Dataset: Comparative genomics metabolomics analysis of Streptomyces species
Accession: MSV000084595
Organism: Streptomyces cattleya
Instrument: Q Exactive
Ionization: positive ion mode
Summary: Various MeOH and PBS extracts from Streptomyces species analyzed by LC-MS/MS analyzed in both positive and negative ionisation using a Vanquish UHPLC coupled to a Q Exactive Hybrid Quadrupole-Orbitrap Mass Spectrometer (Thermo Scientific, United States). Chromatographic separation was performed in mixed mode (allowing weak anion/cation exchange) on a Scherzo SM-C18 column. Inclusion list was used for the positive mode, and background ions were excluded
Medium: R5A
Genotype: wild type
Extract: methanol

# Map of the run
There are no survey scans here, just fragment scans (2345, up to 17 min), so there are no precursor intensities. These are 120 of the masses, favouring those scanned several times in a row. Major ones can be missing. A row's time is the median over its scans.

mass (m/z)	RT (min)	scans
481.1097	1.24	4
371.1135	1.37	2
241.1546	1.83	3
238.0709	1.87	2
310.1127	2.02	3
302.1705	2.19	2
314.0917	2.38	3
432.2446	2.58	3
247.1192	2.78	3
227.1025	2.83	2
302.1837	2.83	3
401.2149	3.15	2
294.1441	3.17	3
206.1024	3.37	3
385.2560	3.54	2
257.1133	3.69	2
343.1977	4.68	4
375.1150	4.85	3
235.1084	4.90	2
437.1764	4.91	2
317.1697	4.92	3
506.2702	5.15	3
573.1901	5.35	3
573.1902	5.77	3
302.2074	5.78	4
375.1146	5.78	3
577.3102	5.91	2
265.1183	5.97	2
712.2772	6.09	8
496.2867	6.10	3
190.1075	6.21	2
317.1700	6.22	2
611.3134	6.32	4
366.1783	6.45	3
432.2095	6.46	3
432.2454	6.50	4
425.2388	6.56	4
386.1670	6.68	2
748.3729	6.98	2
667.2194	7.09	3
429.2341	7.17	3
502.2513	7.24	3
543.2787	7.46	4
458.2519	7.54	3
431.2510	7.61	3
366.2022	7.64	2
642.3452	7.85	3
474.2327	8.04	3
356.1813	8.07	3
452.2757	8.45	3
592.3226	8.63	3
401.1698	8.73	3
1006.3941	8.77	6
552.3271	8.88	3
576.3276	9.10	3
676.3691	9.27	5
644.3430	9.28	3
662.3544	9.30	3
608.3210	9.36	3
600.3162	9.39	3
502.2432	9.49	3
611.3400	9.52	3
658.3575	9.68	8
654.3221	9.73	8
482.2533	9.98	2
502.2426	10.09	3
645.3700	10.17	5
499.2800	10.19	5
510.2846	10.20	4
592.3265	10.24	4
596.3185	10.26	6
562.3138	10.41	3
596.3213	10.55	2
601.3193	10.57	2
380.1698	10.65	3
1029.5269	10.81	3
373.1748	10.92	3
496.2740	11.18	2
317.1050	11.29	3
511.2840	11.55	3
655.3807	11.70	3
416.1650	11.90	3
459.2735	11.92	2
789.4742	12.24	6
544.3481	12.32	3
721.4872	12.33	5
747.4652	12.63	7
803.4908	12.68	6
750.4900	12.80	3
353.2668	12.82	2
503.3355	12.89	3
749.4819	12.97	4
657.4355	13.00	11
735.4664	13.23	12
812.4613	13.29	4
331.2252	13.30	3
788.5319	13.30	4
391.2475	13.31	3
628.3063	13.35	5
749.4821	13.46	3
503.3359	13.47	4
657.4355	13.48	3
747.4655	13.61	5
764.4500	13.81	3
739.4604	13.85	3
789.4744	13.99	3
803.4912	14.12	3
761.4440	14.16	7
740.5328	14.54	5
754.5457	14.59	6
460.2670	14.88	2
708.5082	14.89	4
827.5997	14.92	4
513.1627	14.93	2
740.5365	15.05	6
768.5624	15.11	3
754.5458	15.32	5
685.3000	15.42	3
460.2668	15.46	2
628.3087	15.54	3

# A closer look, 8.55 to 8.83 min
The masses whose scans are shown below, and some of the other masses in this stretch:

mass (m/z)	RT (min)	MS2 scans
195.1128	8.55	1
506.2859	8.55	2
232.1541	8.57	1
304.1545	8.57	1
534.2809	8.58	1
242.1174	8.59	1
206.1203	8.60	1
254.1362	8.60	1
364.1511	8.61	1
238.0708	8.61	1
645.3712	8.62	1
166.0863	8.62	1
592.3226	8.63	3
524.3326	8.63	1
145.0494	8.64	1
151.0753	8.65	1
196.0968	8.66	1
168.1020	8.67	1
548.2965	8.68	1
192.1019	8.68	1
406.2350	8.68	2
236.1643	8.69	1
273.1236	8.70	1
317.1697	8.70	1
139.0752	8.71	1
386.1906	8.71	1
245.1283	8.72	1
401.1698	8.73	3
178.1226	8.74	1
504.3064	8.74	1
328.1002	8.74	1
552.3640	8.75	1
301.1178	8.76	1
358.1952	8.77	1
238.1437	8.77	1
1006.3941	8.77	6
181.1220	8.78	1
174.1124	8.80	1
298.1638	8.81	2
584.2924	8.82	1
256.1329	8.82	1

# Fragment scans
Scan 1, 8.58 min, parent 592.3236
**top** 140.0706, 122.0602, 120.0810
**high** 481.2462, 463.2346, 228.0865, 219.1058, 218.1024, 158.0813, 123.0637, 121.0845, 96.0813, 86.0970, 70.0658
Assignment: Small ions: 158.0813 C7H12NO3+, 140.0706 C7H10NO2+, 122.0602 C7H8NO+, 120.0810 C8H10N+, 96.0813 C6H10N+, 86.0970 C5H12N+.

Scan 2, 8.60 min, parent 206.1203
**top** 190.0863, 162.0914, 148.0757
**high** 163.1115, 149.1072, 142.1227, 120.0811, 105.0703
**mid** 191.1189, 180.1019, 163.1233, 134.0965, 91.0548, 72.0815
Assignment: Small ions: 142.1227 C8H16NO+.

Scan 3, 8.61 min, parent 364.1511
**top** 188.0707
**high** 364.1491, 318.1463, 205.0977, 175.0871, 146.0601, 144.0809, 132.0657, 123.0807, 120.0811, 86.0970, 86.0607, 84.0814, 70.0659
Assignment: Mass differences fit CH2O2 to 318.1463. Tentative formulas, best first: C17H22N3O6+ 0.54. Top candidate: [M+H]+ of C17H21N3O6. Assuming C17H22N3O6+: fragments: 318.1463 C16H20N3O4+, 205.0977 C11H13N2O2+, 188.0707 C11H10NO2+, 175.0871 C10H11N2O+, 146.0601 C9H8NO+, 144.0809 C10H10N+, 132.0657 C5H10NO3+, 123.0807 C8H11O+, 120.0811 C8H10N+, 86.0970 C5H12N+, 86.0607 C4H8NO+, 84.0814 C5H10N+, 70.0659 C4H8N+.

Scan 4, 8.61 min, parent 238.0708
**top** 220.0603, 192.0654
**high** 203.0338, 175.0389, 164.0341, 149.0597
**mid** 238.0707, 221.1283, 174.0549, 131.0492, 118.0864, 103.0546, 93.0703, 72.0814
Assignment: Ion C11H12NO5+, likely [M+H]+ of C11H11NO5; structure open. Class: Organooxygen compounds.
Peak formulas, by exact mass: 93.0703 C7H9+ | 103.0546 C8H7+ | 131.0492 C9H7O+ | 149.0597 C9H9O2+ (C2H3NO3 lost) | 164.0341 C8H6NO3+ (C3H6O2 lost) | 174.0549 C10H8NO2+ (CH2O2 + H2O lost) | 175.0389 C10H7O3+ (CH5NO2 lost) | 192.0654 C10H10NO3+ (CH2O2 lost) | 203.0338 C11H7O4+ (H2O + NH3 lost) | 220.0603 C11H10NO4+ (H2O lost) | 238.0707 C11H12NO5+ precursor

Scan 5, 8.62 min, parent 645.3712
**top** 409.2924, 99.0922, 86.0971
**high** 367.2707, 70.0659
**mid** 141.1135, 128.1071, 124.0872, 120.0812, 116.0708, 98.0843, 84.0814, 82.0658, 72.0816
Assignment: Small ions: 141.1135 C6H13N4+, 128.1071 C7H14NO+, 124.0872 C6H10N3+, 120.0812 C8H10N+, 116.0708 C5H10NO2+, 99.0922 C5H11N2+, 84.0814 C5H10N+.

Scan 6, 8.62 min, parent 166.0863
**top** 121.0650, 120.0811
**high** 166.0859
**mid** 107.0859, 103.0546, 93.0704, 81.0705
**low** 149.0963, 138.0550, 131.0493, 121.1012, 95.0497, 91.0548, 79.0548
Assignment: [M+H]+ of C9H11NO2. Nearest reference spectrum Phenylalanine, NC(Cc1ccccc1)C(=O)O; the fit is partial, so an isomer is as likely. Compound class: Organic acids and derivatives / Carboxylic acids and derivatives.
Peak formulas, by exact mass: 79.0548 C6H7+ (C3H5NO2 lost) | 91.0548 C7H7+ (C2H5NO2 lost) | 93.0704 C7H9+ (C2H3NO2 lost) | 103.0546 C8H7+ (CH5NO2 lost) | 120.0811 C8H10N+ (CH2O2 lost) | 131.0493 C9H7O+ (H2O + NH3 lost) | 166.0859 C9H12NO2+ precursor

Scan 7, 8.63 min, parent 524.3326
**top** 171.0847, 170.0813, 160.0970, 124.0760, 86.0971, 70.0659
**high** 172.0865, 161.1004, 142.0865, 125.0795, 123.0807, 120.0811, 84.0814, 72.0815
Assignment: Small ions: 170.0813 C8H12NO3+, 160.0970 C7H14NO3+, 142.0865 C7H12NO2+, 124.0760 C7H10NO+, 123.0807 C8H11O+, 120.0811 C8H10N+, 86.0971 C5H12N+.

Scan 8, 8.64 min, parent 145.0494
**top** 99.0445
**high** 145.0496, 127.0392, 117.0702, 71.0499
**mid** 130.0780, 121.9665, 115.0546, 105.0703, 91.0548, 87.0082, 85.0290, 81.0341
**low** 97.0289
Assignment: Composition C6H9O4+; not identified further.
Peak formulas, by exact mass: 71.0499 C4H7O+ (C2H2O3 lost) | 81.0341 C5H5O+ (CH2O2 + H2O lost) | 85.0290 C4H5O2+ (C2H4O2 lost) | 87.0082 C3H3O3+ (C3H6O lost) | 99.0445 C5H7O2+ (CH2O2 lost) | 127.0392 C6H7O3+ (H2O lost) | 145.0496 C6H9O4+ precursor

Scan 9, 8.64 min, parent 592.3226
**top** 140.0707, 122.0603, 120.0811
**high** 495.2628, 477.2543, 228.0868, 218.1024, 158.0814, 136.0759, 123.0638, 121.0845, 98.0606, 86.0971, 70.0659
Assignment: Small ions: 158.0814 C7H12NO3+, 140.0707 C7H10NO2+, 136.0759 C8H10NO+, 122.0603 C7H8NO+, 120.0811 C8H10N+, 98.0606 C5H8NO+.

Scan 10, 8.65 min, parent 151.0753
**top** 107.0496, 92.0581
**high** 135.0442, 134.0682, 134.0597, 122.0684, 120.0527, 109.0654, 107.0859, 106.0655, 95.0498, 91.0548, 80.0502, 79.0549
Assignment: Ion C9H11O2+, likely [M+H]+ of C9H10O2; structure open. Some main peaks are unassigned, so the spectrum may be mixed.

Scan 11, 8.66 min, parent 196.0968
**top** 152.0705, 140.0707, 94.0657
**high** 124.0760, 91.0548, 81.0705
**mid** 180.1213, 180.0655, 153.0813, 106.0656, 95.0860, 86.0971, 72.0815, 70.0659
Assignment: Composition C10H14NO3+; not identified further.
Peak formulas, by exact mass: 70.0659 C4H8N+ | 72.0815 C4H10N+ | 81.0705 C6H9+ | 91.0548 C7H7+ | 94.0657 C6H8N+ | 95.0860 C7H11+ | 106.0656 C7H8N+ (C3H6O3 lost) | 124.0760 C7H10NO+ (C3H4O2 lost) | 140.0707 C7H10NO2+ (C3H4O lost) | 152.0705 C8H10NO2+ (C2H4O lost) | 180.0655 C9H10NO3+ (CH4 lost)

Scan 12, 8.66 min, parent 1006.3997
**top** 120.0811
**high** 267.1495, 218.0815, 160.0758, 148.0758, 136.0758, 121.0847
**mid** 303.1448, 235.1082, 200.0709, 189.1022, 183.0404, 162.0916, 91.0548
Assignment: Small ions: 136.0758 C8H10NO+, 120.0811 C8H10N+, 91.0548 C7H7+.

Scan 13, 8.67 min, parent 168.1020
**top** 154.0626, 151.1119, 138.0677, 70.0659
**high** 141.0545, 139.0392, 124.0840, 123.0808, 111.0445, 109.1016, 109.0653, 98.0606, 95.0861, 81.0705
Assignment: Comes out with scan 10, and the two masses fit one molecule, C9H10O2, as [M+H]+ there and [M+NH4]+ here. So this ion is probably C9H14NO2+.
Peak formulas, by exact mass: 70.0659 C4H8N+ (C5H6O2 lost) | 81.0705 C6H9+ (C3H5NO2 lost) | 95.0861 C7H11+ (C2H3NO2 lost) | 98.0606 C5H8NO+ (C4H6O lost) | 109.0653 C7H9O+ (C2H5NO lost) | 109.1016 C8H13+ (CHNO2 lost) | 111.0445 C6H7O2+ (C3H7N lost) | 123.0808 C8H11O+ (CH3NO lost) | 138.0677 C8H10O2+•
Candidates for C9H13NO2 [M+H]+, with the chance of each: Azaspirodecanedione, O=C1CC2(CCCC2)CC(=O)N1 0.24 | 1,2,4,4a,5,7,8,8a-octahydroisoquinoline-3,6-dione, O=C1CCC2CNC(=O)CC2C1 0.05 | 1,3,4,4a,5,7,8,8a-octahydroquinoline-2,6-dione, O=C1CCC2NC(=O)CCC2C1 0.04 | not listed 0.67

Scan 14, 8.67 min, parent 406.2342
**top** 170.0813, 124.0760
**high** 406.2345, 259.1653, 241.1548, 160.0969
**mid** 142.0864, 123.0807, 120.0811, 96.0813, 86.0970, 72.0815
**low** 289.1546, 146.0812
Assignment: Small ions: 170.0813 C8H12NO3+, 160.0969 C7H14NO3+, 142.0864 C7H12NO2+, 124.0760 C7H10NO+, 123.0807 C8H11O+, 120.0811 C8H10N+, 96.0813 C6H10N+, 86.0970 C5H12N+.

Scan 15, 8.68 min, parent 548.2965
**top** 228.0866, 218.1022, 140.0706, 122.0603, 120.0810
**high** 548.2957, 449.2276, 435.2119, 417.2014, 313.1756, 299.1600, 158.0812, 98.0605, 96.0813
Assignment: [M+H]+ of C28H41N3O8; a weak lead is Detoxin D1, CCC(C)C(=O)NC(Cc1ccccc1)C(=O)OC(CC(=O)O)C1C(OC(C)=O)CCN1C(=O)C(N)C(C)C or something close to it. Class: Peptidomimetics.
Peak formulas, by exact mass: 96.0813 C6H10N+ | 98.0605 C5H8NO+ | 120.0810 C8H10N+ | 122.0603 C7H8NO+ | 140.0706 C7H10NO2+ | 158.0812 C7H12NO3+ | 218.1022 C9H16NO5+ | 228.0866 C10H14NO5+ | 299.1600 C14H23N2O5+ | 313.1756 C15H25N2O5+ | 548.2957 C28H42N3O8+ precursor
Candidates for C28H41N3O8 [M+H]+, with the chance of each: Detoxin D1, CCC(C)C(=O)NC(Cc1ccccc1)C(=O)OC(CC(=O)O)C1C(OC(C)=O)CCN1C(=O)C(N)C(C)C 0.14 | not listed 0.86

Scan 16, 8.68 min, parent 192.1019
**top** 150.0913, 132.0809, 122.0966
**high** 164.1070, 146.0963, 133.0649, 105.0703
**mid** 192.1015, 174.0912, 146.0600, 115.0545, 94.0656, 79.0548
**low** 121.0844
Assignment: Composition C11H14NO2+; not identified further.
Peak formulas, by exact mass: 79.0548 C6H7+ | 94.0656 C6H8N+ (C5H6O2 lost) | 105.0703 C8H9+ (C3H5NO2 lost) | 115.0545 C9H7+ (C2H7NO2 lost) | 122.0966 C8H12N+ (C3H2O2 lost) | 132.0809 C9H10N+ (C2H4O2 lost) | 133.0649 C9H9O+ (C2H5NO lost) | 146.0600 C9H8NO+ (C2H6O lost) | 146.0963 C10H12N+ (CH2O2 lost) | 150.0913 C9H12NO+ (C2H2O lost) | 164.1070 C10H14NO+ (CO lost) | 174.0912 C11H12NO+ (H2O lost) | 192.1015 C11H14NO2+ precursor

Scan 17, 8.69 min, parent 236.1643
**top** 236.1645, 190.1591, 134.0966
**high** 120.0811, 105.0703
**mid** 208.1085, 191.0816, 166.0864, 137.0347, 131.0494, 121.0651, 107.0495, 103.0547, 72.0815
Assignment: [M+H]+ of C14H21NO2; a weak lead is 2-(pentylamino)-3-phenylpropanoic acid, CCCCCNC(Cc1ccccc1)C(=O)O or something close to it. Class: Carboxylic acids and derivatives.
Peak formulas, by exact mass: 72.0815 C4H10N+ | 103.0547 C8H7+ | 105.0703 C8H9+ | 107.0495 C7H7O+ | 120.0811 C8H10N+ | 121.0651 C8H9O+ | 134.0966 C9H12N+ | 166.0864 C9H12NO2+ (C5H10 lost) | 190.1591 C13H20N+ (CH2O2 lost) | 236.1645 C14H22NO2+ precursor
Candidates for C14H21NO2 [M+H]+, with the chance of each: 2-(pentylamino)-3-phenylpropanoic acid, CCCCCNC(Cc1ccccc1)C(=O)O 0.39 | 2-(3-methylbutylamino)-3-phenylpropanoic acid, CC(C)CCNC(Cc1ccccc1)C(=O)O 0.16 | not listed 0.45

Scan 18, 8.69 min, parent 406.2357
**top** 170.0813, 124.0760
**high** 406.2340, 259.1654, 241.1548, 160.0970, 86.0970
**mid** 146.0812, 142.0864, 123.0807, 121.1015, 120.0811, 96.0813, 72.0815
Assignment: Small ions: 170.0813 C8H12NO3+, 160.0970 C7H14NO3+, 146.0812 C6H12NO3+, 142.0864 C7H12NO2+, 124.0760 C7H10NO+, 123.0807 C8H11O+, 121.1015 C9H13+, 120.0811 C8H10N+, 96.0813 C6H10N+, 86.0970 C5H12N+.

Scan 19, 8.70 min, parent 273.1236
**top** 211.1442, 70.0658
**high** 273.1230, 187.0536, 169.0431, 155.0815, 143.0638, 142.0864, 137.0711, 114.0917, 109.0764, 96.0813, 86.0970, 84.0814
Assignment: Small ions: 155.0815 C7H11N2O2+, 137.0711 C7H9N2O+, 114.0917 C6H12NO+, 109.0764 C6H9N2+, 96.0813 C6H10N+, 86.0970 C5H12N+, 84.0814 C5H10N+.

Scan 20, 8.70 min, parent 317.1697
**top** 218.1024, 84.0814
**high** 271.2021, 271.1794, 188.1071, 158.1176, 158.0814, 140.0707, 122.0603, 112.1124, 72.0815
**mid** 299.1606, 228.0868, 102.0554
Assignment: Mass differences fit H2O to 299.1606. Tentative formulas, best first: C14H25N2O6+ 0.70. Top candidate: [M+H]+ of C14H24N2O6. Assuming C14H25N2O6+: fragment formulas: 299.1606 C14H23N2O5+, 228.0868 C10H14NO5+, 218.1024 C9H16NO5+, 188.1071 C12H14NO+, 158.1176 C8H16NO2+, 158.0814 C7H12NO3+, 140.0707 C7H10NO2+, 122.0603 C7H8NO+, 112.1124 C7H14N+, 102.0554 C4H8NO2+, 84.0814 C5H10N+, 72.0815 C4H10N+.

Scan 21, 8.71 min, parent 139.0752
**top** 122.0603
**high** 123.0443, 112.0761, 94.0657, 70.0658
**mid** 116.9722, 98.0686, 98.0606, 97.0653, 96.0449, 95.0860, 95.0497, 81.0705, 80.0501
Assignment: Mass differences fit CO2 to 95.0860. Small ions: 123.0443 C7H7O2+, 98.0606 C5H8NO+, 97.0653 C6H9O+, 96.0449 C5H6NO+, 95.0860 C7H11+, 95.0497 C6H7O+, 94.0657 C6H8N+, 81.0705 C6H9+.

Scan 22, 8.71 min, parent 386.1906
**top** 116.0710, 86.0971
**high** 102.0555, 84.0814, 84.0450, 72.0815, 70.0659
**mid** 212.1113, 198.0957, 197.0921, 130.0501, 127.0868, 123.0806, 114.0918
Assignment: Ion C17H28N3O7+, likely [M+H]+ of C17H27N3O7; structure open. Class: Carboxylic acids and derivatives.
Peak formulas, by exact mass: 70.0659 C4H8N+ | 72.0815 C4H10N+ | 84.0450 C4H6NO+ | 84.0814 C5H10N+ | 86.0971 C5H12N+ | 102.0555 C4H8NO2+ | 114.0918 C6H12NO+ | 116.0710 C5H10NO2+ | 123.0806 C8H11O+ | 127.0868 C6H11N2O+ | 130.0501 C5H8NO3+ | 197.0921 C9H13N2O3+

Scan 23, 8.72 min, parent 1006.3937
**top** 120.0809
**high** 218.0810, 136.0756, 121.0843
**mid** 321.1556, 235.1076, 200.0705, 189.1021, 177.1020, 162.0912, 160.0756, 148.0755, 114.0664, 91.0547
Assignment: Small ions: 162.0912 C10H12NO+, 160.0756 C10H10NO+, 148.0755 C9H10NO+, 136.0756 C8H10NO+, 120.0809 C8H10N+, 114.0664 C4H8N3O+, 91.0547 C7H7+.

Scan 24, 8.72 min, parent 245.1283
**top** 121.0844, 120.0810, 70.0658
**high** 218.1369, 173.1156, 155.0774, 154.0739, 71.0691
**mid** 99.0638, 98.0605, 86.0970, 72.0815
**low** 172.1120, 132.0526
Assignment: Likely cyclo(L-Phe-D-Pro), O=C1NC(Cc2ccccc2)C(=O)N2CCCC12 or a close isomer (C14H16N2O2, [M+H]+). Class: Carboxylic acids and derivatives.
Peak formulas, by exact mass: 70.0658 C4H8N+ | 72.0815 C4H10N+ | 86.0970 C5H12N+ | 98.0605 C5H8NO+ | 120.0810 C8H10N+ | 154.0739 C7H10N2O2+•

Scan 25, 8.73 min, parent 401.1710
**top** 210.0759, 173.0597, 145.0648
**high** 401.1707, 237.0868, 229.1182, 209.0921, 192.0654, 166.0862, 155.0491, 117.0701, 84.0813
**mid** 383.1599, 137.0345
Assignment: Best ion formula, uncertain: C21H25N2O6+. This ion alone may not settle the call.
Peak formulas, by exact mass: 84.0813 C5H10N+ | 117.0701 C9H9+ | 137.0345 C6H5N2O2+ | 145.0648 C10H9O+ | 155.0491 C11H7O+ | 166.0862 C9H12NO2+ | 173.0597 C11H9O2+ | 192.0654 C10H10NO3+ | 209.0921 C10H13N2O3+ | 210.0759 C10H12NO4+ | 229.1182 C10H17N2O4+ | 237.0868 C11H13N2O4+ | 383.1599 C21H23N2O5+ (H2O lost) | 401.1707 C21H25N2O6+ precursor

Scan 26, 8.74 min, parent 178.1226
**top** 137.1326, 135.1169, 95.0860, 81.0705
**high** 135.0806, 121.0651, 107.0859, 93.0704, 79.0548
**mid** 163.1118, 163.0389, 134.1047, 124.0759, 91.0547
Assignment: Best ion formula, uncertain: C11H16NO+.
Peak formulas, by exact mass: 79.0548 C6H7+ (C5H9NO lost) | 81.0705 C6H9+ (C5H7NO lost) | 91.0547 C7H7+ (C4H9NO lost) | 93.0704 C7H9+ (C4H7NO lost) | 95.0860 C7H11+ (C4H5NO lost) | 107.0859 C8H11+ (C3H5NO lost) | 121.0651 C8H9O+ (C3H7N lost) | 124.0759 C7H10NO+ (C4H6 lost) | 135.0806 C9H11O+ (C2H5N lost) | 135.1169 C10H15+ (HNCO lost)

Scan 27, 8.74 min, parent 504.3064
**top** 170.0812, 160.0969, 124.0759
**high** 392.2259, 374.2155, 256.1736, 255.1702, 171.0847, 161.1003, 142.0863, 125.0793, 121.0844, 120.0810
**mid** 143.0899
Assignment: Ion C27H42N3O6+, likely [M+H]+ of C27H41N3O6; structure open.
Peak formulas, by exact mass: 120.0810 C8H10N+ | 124.0759 C7H10NO+ | 142.0863 C7H12NO2+ | 160.0969 C7H14NO3+ | 170.0812 C8H12NO3+ | 255.1702 C13H23N2O3+

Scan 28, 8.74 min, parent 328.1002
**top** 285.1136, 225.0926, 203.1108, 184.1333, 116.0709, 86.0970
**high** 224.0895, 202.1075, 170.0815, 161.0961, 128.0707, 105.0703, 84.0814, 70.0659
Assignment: Small ions: 170.0815 C8H12NO3+, 161.0961 C11H13O+, 128.0707 C6H10NO2+, 116.0709 C5H10NO2+, 105.0703 C8H9+, 86.0970 C5H12N+, 84.0814 C5H10N+.

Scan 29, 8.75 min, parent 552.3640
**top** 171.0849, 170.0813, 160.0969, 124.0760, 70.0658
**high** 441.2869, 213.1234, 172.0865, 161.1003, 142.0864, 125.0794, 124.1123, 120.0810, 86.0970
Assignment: Small ions: 170.0813 C8H12NO3+, 160.0969 C7H14NO3+, 142.0864 C7H12NO2+, 124.1123 C8H14N+, 124.0760 C7H10NO+, 120.0810 C8H10N+, 86.0970 C5H12N+. Tentative formulas, best first: C29H50N3O7+ 0.17.

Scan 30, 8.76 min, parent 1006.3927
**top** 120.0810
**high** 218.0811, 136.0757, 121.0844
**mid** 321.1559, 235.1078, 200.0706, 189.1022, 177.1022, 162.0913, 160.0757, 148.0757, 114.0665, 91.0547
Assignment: Small ions: 162.0913 C10H12NO+, 160.0757 C10H10NO+, 148.0757 C9H10NO+, 136.0757 C8H10NO+, 120.0810 C8H10N+, 114.0665 C4H8N3O+, 91.0547 C7H7+.

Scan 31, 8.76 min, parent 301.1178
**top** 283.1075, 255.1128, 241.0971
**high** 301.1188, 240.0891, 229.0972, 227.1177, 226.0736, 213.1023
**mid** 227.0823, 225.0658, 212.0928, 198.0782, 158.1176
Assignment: Ion C16H17N2O4+, likely [M+H]+ of C16H16N2O4; structure open.
Peak formulas, by exact mass: 212.0928 C10H14NO4+ (C6H3N lost) | 213.1023 C13H13N2O+ (C3H4O3 lost) | 225.0658 C13H9N2O2+ (C3H8O2 lost) | 226.0736 C13H10N2O2+• | 227.0823 C13H11N2O2+ (C3H6O2 lost) | 227.1177 C14H15N2O+ (C2H2O3 lost) | 229.0972 C13H13N2O2+ (C3H4O2 lost) | 240.0891 C14H12N2O2+• | 241.0971 C14H13N2O2+ (C2H4O2 lost) | 255.1128 C15H15N2O2+ (CH2O2 lost) | 283.1075 C16H15N2O3+ (H2O lost) | 301.1188 C16H17N2O4+ precursor
Candidates for C16H16N2O4 [M+H]+, with the chance of each: C=CC1=C(C)C(=CC2=NC(=O)C(CCC(=O)O)=C2C)NC1=O 0.16 | not listed 0.84

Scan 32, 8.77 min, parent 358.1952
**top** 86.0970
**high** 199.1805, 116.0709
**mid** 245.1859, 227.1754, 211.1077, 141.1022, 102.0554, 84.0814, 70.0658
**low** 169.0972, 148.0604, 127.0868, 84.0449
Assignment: Small ions: 116.0709 C5H10NO2+, 86.0970 C5H12N+, 84.0814 C5H10N+.

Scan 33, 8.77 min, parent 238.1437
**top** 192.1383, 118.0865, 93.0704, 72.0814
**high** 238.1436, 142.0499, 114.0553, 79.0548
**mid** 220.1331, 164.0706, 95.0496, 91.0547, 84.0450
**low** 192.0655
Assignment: Ion C13H20NO3+, likely [M+H]+ of C13H19NO3; structure open. Class: Carboxylic acids and derivatives.
Peak formulas, by exact mass: 72.0814 C4H10N+ | 79.0548 C6H7+ | 84.0450 C4H6NO+ | 91.0547 C7H7+ | 93.0704 C7H9+ | 95.0496 C6H7O+ | 114.0553 C5H8NO2+ | 118.0865 C5H12NO2+ | 142.0499 C6H8NO3+ (C7H12 lost) | 164.0706 C9H10NO2+ (C4H10O lost) | 192.1383 C12H18NO+ (CH2O2 lost) | 220.1331 C13H18NO2+ (H2O lost) | 238.1436 C13H20NO3+ precursor

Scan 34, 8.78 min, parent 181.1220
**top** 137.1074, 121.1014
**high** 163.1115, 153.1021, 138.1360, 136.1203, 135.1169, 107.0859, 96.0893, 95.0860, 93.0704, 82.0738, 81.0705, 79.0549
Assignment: Composition C11H17O2+; not identified further.
Peak formulas, by exact mass: 79.0549 C6H7+ | 81.0705 C6H9+ | 93.0704 C7H9+ (C4H8O2 lost) | 95.0860 C7H11+ (C4H6O2 lost) | 107.0859 C8H11+ (C3H6O2 lost) | 121.1014 C9H13+ (C2H4O2 lost) | 135.1169 C10H15+ (CH2O2 lost) | 163.1115 C11H15O+ (H2O lost)
Candidates for C11H16O2 [M+H]+, with the chance of each: Dihydroactinidiolide, CC1(C)CCCC2(C)OC(=O)C=C12 0.34 | 3a,6,6-trimethyl-4,5-dihydro-3H-1-benzofuran-2-one, CC1(C)C=C2OC(=O)CC2(C)CC1 0.12 | not listed 0.54

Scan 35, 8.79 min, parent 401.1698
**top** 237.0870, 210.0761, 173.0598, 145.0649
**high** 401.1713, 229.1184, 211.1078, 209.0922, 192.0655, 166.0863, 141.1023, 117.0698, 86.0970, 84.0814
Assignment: Best ion formula, uncertain: C21H25N2O6+. This ion alone may not settle the call.
Peak formulas, by exact mass: 84.0814 C5H10N+ | 86.0970 C5H12N+ | 117.0698 C9H9+ | 141.1023 C7H13N2O+ | 145.0649 C10H9O+ | 166.0863 C9H12NO2+ | 173.0598 C11H9O2+ | 192.0655 C10H10NO3+ | 209.0922 C10H13N2O3+ | 210.0761 C10H12NO4+ | 211.1078 C10H15N2O3+ | 229.1184 C10H17N2O4+ | 237.0870 C11H13N2O4+ | 401.1713 C21H25N2O6+ precursor

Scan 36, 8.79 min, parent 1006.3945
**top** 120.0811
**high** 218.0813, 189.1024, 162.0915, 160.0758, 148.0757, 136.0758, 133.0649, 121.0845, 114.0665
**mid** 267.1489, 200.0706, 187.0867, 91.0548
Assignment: Small ions: 136.0758 C8H10NO+, 120.0811 C8H10N+, 114.0665 C4H8N3O+, 91.0548 C7H7+.

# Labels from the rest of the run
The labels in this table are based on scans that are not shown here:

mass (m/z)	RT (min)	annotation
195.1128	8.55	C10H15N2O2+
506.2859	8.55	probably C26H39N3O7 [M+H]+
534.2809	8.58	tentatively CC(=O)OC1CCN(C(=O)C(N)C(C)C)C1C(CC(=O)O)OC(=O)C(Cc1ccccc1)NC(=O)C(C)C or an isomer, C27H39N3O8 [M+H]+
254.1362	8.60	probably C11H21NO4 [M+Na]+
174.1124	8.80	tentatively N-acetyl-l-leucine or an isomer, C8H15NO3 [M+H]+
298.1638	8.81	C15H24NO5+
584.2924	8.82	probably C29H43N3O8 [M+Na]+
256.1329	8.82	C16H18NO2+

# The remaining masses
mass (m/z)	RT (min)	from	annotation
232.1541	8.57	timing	probably [M+H]+ of the molecule that gives 254.1362 (C11H21NO4)
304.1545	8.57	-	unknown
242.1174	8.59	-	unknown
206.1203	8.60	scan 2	unknown
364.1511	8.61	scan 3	unknown
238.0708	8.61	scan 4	probably C11H11NO5 [M+H]+
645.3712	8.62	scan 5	unknown
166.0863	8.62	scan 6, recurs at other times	tentatively Phenylalanine or an isomer, C9H11NO2 [M+H]+ (perhaps background, or a peak's tail)
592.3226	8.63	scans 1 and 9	unknown
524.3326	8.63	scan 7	unknown
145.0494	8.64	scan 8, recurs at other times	C6H9O4+ (perhaps background, or a peak's tail)
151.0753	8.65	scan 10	probably C9H10O2 [M+H]+ (the spectrum may be mixed)
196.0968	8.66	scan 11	C10H14NO3+
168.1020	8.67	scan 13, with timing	probably [M+NH4]+ of the molecule that gives 151.0753 (C9H10O2)
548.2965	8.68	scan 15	tentatively Detoxin D1 or an isomer, C28H41N3O8 [M+H]+
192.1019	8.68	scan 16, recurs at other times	C11H14NO2+ (perhaps background, or a peak's tail)
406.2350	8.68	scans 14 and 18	unknown
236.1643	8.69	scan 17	tentatively 2-(pentylamino)-3-phenylpropanoic acid or an isomer, C14H21NO2 [M+H]+
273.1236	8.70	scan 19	unknown
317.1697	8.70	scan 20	unknown
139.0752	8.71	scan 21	unknown
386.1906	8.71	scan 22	probably C17H27N3O7 [M+H]+
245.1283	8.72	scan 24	likely cyclo(L-Phe-D-Pro) or an isomer, C14H16N2O2 [M+H]+
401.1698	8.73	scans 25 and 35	tentatively C21H25N2O6+
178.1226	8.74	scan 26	tentatively C11H16NO+
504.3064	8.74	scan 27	probably C27H41N3O6 [M+H]+
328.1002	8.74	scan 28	unknown
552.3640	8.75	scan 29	unknown
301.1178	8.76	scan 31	probably C16H16N2O4 [M+H]+
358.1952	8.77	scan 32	unknown
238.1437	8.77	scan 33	probably C13H19NO3 [M+H]+
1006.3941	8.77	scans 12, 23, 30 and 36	unknown
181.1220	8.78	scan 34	C11H17O2+

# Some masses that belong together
- At 8.60 min, 2 masses probably come from one molecule, C11H21NO4: 254.1362 [M+Na]+ and 232.1541 [M+H]+.
- At 8.65 min, 2 masses probably come from one molecule, C9H10O2: 151.0753 [M+H]+ and 168.1020 [M+NH4]+.